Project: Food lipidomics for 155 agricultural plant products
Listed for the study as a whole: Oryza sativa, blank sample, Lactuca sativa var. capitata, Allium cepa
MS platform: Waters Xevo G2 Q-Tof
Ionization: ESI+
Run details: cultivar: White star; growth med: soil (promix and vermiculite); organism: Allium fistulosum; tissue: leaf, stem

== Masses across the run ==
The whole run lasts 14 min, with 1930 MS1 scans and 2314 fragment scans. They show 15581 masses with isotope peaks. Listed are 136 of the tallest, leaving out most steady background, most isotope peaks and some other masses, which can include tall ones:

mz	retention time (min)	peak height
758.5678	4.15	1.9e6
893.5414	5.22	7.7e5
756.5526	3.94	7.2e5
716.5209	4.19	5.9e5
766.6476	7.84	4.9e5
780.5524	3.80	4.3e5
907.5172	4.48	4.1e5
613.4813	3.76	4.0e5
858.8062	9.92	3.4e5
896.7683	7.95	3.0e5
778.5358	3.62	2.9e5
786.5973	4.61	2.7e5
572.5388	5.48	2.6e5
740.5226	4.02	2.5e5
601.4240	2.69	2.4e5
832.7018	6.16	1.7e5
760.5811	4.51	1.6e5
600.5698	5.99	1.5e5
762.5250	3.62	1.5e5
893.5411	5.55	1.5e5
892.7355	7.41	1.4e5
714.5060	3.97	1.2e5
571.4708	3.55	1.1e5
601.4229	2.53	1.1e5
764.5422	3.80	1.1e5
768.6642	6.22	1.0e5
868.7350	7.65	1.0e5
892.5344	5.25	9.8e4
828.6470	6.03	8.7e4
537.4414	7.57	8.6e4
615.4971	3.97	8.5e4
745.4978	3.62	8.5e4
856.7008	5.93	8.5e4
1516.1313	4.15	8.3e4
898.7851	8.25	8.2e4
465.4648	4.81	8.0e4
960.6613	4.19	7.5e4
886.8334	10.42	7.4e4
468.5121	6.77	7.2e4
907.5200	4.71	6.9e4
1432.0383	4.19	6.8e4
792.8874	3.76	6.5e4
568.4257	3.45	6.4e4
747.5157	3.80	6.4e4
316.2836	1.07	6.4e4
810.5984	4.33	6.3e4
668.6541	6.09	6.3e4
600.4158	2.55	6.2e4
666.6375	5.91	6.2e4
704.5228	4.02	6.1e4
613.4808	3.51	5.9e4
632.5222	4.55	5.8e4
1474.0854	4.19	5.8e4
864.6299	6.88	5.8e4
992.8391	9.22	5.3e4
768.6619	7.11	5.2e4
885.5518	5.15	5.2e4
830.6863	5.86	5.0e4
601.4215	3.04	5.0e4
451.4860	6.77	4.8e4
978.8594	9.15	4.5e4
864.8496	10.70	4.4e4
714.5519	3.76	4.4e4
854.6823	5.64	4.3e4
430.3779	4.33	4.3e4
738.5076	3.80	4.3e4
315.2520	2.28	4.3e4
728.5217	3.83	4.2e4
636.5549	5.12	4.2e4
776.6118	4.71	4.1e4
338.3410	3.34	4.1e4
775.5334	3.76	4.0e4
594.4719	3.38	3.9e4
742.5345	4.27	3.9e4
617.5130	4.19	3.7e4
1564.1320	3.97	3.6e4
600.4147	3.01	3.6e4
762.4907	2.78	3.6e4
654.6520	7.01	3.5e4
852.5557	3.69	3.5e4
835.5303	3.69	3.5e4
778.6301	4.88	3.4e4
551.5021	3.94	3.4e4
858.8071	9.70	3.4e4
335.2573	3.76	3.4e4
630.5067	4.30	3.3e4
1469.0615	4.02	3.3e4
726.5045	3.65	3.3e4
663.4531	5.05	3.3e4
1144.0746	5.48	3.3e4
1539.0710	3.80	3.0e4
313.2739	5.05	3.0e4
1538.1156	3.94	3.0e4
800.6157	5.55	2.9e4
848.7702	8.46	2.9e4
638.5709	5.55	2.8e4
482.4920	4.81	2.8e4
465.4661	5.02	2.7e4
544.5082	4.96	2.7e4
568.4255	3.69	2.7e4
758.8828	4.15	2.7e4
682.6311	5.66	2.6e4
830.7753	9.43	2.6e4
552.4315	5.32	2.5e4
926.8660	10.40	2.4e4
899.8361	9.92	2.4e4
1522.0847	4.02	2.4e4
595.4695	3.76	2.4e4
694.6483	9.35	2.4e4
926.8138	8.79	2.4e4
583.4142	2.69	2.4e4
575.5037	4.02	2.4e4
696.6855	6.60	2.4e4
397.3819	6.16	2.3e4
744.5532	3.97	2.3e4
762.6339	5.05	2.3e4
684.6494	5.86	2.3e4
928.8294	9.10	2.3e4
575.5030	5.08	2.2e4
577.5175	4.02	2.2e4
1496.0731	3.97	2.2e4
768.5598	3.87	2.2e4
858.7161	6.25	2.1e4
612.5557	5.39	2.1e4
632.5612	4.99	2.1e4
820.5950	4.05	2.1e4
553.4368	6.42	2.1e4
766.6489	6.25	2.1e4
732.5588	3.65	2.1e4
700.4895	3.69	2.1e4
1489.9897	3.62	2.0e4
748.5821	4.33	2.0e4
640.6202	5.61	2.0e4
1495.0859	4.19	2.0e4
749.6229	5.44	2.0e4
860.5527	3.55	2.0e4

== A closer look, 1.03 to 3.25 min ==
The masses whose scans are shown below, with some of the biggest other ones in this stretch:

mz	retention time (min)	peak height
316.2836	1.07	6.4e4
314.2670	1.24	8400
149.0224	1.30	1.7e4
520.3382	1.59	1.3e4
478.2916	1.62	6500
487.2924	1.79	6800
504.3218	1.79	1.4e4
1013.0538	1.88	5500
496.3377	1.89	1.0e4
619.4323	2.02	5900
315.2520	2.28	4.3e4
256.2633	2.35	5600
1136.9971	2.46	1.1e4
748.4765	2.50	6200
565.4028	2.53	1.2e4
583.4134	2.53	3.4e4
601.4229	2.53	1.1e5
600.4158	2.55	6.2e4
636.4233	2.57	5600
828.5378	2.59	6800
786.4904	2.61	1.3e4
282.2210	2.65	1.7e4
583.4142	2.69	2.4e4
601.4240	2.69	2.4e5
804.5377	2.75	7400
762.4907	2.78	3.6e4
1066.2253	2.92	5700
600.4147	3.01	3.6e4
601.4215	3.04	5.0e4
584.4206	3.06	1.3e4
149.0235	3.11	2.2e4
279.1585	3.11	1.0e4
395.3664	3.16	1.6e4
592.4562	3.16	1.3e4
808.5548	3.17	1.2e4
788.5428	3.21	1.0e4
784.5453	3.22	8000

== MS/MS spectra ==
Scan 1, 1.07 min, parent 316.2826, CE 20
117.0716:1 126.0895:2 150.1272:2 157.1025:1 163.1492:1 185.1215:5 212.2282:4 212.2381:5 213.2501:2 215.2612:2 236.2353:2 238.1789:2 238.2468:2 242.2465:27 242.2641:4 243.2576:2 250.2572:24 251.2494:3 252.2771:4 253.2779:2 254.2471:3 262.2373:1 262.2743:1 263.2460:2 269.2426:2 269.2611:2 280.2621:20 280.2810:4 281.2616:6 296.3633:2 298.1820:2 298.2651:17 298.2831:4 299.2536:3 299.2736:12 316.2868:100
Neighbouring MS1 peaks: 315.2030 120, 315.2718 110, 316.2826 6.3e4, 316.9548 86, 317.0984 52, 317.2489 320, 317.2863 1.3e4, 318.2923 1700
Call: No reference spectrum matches. Formula: undetermined. Mass differences fit 2 H2O to 280.2621.

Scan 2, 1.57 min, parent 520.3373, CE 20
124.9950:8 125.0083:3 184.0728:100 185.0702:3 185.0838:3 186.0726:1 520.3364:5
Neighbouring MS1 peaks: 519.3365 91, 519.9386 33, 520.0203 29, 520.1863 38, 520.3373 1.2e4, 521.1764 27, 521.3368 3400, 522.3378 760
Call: Likely the lipid LPC 18:2 (C26H50NO7P, [M+H]+).
Peak assignments: 520.3364 C26H51NO7P+ (precursor) | 184.0728 C5H15NO4P+

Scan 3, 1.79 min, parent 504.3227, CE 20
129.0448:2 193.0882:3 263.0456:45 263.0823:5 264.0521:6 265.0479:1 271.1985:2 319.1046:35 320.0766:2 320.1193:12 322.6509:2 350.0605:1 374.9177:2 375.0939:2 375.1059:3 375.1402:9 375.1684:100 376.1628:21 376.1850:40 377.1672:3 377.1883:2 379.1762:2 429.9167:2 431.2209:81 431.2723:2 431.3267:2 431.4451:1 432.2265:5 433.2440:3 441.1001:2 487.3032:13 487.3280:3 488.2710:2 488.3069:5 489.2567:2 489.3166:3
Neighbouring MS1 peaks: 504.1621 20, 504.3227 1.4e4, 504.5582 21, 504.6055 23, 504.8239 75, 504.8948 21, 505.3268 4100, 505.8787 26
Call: Ion formula probably C29H47NO4P+. This scan alone may not settle the call.

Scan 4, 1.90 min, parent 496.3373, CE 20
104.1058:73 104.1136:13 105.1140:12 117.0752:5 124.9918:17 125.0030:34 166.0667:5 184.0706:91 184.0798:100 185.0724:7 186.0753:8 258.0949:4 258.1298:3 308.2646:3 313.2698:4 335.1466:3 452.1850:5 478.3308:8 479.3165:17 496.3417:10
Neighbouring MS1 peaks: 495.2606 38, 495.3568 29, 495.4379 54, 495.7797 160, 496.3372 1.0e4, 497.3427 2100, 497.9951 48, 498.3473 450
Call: Composition C24H51NO7P+; not identified further. This scan alone may not settle the call.

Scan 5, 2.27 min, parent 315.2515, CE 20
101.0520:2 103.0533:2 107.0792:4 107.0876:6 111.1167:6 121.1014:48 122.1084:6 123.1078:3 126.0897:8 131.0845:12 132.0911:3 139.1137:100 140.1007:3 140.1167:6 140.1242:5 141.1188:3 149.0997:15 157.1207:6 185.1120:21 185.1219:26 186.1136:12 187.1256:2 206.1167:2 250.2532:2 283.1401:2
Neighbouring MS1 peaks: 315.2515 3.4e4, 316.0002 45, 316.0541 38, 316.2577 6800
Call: Composition C18H35O4+; not identified further. This scan alone may not settle the call. Some main peaks are unassigned, so the spectrum may be mixed.

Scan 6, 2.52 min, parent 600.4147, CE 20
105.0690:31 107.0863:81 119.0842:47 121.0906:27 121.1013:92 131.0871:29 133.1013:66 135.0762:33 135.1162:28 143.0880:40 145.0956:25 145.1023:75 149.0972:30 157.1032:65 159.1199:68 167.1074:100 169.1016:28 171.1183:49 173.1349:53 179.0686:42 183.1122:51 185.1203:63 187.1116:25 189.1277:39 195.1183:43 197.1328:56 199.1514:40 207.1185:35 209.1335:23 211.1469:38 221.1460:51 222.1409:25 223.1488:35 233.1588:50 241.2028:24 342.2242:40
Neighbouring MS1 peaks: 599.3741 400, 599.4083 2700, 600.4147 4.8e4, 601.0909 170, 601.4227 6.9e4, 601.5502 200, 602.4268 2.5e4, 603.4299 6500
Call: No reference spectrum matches. Formula: undetermined. Low-mass fragments fit 169.1016 C13H13+, 133.1013 C10H13+.

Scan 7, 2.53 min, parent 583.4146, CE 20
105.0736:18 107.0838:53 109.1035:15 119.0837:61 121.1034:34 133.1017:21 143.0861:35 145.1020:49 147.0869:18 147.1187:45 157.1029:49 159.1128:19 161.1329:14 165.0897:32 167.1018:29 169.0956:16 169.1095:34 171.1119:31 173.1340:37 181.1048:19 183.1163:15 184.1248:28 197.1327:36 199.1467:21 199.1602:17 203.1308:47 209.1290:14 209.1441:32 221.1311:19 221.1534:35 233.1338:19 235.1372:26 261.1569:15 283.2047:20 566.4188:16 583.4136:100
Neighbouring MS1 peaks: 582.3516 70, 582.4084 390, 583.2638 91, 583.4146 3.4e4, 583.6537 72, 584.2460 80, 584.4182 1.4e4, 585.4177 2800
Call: Ion formula probably C40H55O3+. This scan alone may not settle the call. Some main peaks are unassigned, so the spectrum may be mixed.

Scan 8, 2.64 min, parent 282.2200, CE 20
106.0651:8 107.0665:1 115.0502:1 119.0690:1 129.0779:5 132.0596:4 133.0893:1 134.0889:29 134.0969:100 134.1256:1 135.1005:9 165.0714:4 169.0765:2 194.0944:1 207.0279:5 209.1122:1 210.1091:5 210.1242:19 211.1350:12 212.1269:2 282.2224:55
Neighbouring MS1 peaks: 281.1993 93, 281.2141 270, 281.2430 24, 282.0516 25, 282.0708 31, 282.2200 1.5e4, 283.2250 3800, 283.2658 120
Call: Ion C20H28N+, likely [M+H]+ of C20H27N; structure open. Likely class: Benzene and substituted derivatives. This scan alone may not settle the call.
Candidates for C20H27N [M+H]+, with the chance of each: N-phenyl-4-(2,4,4-trimethylpentan-2-yl)aniline, CC(C)(C)CC(C)(C)c1ccc(Nc2ccccc2)cc1, p=0.29 | DBDPA, CC(C)(C)c1ccc(Nc2ccc(C(C)(C)C)cc2)cc1, p=0.03 | something else, p=0.68
Peak assignments: 282.2224 C20H28N+ (precursor) | 211.1350 C15H17N+• | 134.0969 C9H12N+ | 106.0651 C7H8N+

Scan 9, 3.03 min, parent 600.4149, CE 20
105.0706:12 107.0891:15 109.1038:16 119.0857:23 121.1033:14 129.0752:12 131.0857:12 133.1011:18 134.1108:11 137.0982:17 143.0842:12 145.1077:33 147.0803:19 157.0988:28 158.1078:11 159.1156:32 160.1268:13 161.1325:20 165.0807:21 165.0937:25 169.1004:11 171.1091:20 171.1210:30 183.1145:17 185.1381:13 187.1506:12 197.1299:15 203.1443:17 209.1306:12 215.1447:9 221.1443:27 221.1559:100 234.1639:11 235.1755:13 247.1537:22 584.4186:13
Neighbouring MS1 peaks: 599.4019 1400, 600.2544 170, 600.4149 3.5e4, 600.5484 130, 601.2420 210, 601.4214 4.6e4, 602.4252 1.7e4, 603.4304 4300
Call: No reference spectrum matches. Formula: undetermined. Low-mass fragments fit 161.1325 C12H17+, 133.1011 C10H13+, 131.0857 C10H11+, 119.0857 C9H11+.

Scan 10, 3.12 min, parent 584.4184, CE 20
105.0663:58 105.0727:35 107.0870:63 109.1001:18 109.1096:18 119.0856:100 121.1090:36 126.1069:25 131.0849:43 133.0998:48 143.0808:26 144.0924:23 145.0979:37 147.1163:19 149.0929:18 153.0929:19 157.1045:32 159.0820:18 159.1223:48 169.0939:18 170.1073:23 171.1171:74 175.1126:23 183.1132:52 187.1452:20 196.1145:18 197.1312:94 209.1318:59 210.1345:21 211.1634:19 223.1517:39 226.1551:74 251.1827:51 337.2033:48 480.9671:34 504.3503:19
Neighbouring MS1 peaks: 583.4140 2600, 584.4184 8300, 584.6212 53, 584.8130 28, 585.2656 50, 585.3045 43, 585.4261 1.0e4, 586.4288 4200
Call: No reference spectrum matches. Formula: undetermined. Low-mass fragments fit 171.1171 C13H15+, 147.1163 C11H15+, 119.0856 C9H11+, 105.0663 C3H9N2O2+.

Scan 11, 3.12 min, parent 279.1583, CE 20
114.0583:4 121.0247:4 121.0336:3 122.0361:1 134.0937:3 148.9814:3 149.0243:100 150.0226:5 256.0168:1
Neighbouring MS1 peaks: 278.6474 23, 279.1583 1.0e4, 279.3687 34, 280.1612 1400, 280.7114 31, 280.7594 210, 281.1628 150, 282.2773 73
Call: Ion C16H23O4+, likely [M+H]+ of C16H22O4; structure open. Likely class: Benzene and substituted derivatives. This scan alone may not settle the call.
Peak assignments: 149.0243 C8H5O3+

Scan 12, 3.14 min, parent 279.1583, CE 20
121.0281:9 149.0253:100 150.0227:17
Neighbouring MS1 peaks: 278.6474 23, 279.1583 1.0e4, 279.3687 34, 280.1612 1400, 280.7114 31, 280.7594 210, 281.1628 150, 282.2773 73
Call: Ion C16H23O4+, likely [M+H]+ of C16H22O4; structure open. Some main peaks are unassigned, so the spectrum may be mixed.

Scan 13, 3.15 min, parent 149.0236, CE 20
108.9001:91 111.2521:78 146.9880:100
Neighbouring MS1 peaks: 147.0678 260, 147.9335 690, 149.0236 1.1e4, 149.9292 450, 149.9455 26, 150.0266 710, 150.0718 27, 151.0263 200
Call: Composition C8H5O3+; not identified further. May be an in-source fragment. Some main peaks are unassigned, so the spectrum may be mixed.

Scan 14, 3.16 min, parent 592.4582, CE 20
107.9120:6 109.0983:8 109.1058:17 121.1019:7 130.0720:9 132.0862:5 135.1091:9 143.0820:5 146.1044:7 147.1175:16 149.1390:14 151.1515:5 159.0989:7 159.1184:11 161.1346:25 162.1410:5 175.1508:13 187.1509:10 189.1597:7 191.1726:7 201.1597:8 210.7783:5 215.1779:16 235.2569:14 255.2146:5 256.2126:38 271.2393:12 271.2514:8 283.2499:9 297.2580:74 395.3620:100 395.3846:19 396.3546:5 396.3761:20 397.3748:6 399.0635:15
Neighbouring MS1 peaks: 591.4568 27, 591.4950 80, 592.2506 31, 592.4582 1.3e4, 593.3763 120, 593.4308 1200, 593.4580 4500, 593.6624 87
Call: Composition C35H62NO6+; not identified further. This scan alone may not settle the call.

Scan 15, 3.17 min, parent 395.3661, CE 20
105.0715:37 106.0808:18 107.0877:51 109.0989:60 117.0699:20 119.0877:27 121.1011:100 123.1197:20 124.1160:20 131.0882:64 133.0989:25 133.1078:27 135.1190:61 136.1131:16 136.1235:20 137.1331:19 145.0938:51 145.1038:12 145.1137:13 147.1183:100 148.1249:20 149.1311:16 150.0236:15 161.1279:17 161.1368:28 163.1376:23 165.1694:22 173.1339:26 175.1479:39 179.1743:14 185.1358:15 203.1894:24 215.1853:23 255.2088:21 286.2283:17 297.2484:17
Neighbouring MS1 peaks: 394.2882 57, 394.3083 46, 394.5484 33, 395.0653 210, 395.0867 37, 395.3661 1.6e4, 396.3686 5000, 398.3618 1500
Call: Composition C29H47+; not identified further. May be an in-source fragment. Some main peaks are unassigned, so the spectrum may be mixed.

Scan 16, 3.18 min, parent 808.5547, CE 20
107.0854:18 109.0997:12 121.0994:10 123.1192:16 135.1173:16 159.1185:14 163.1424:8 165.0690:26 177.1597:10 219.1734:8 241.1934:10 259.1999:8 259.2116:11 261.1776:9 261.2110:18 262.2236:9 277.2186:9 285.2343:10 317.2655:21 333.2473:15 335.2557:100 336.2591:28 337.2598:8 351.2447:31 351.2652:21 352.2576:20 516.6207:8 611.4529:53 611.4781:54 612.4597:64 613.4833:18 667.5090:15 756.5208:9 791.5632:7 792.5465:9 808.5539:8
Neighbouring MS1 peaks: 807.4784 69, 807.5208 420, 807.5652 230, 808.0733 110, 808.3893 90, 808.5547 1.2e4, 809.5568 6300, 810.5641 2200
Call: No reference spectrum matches. Formula: undetermined. Low-mass fragments fit 135.1173 C10H15+, 107.0854 C8H11+.

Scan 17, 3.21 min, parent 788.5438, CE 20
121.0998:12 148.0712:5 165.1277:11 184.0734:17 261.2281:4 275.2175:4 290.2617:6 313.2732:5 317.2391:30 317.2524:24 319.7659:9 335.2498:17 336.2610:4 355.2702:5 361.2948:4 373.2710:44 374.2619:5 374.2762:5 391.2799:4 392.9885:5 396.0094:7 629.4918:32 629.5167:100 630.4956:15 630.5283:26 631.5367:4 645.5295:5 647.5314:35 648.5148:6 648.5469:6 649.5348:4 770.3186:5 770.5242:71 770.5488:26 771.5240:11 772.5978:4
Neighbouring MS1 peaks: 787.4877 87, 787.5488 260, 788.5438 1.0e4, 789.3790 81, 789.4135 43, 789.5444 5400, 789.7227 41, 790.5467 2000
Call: Composition C42H79NO10P+; not identified further. This scan alone may not settle the call.

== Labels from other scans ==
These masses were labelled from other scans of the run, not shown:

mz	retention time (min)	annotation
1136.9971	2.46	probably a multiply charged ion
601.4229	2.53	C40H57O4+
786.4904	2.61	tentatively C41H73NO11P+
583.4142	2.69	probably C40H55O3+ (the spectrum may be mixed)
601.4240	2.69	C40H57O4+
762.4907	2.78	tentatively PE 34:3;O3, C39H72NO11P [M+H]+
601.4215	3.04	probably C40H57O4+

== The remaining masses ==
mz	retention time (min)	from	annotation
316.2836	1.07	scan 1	not assigned
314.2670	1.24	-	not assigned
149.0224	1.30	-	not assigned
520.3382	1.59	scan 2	likely LPC 18:2, C26H50NO7P [M+H]+
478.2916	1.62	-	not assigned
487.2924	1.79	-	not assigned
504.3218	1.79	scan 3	tentatively C29H47NO4P+
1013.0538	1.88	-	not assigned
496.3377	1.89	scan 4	probably C24H51NO7P+
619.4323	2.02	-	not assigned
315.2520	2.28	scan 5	probably C18H35O4+ (the spectrum may be mixed)
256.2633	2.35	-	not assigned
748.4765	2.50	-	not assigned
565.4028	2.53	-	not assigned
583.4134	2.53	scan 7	tentatively C40H55O3+ (the spectrum may be mixed)
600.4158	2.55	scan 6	not assigned
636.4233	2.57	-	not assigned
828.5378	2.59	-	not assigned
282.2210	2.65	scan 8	probably C20H27N [M+H]+
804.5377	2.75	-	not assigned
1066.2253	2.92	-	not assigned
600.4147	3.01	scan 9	not assigned
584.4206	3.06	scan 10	not assigned
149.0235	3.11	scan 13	probably C8H5O3+ (the spectrum may be mixed)
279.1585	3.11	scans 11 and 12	probably C16H22O4 [M+H]+
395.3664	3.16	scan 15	probably C29H47+ (the spectrum may be mixed)
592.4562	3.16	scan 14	probably C35H62NO6+
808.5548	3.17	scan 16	not assigned
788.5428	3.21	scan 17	probably C42H79NO10P+
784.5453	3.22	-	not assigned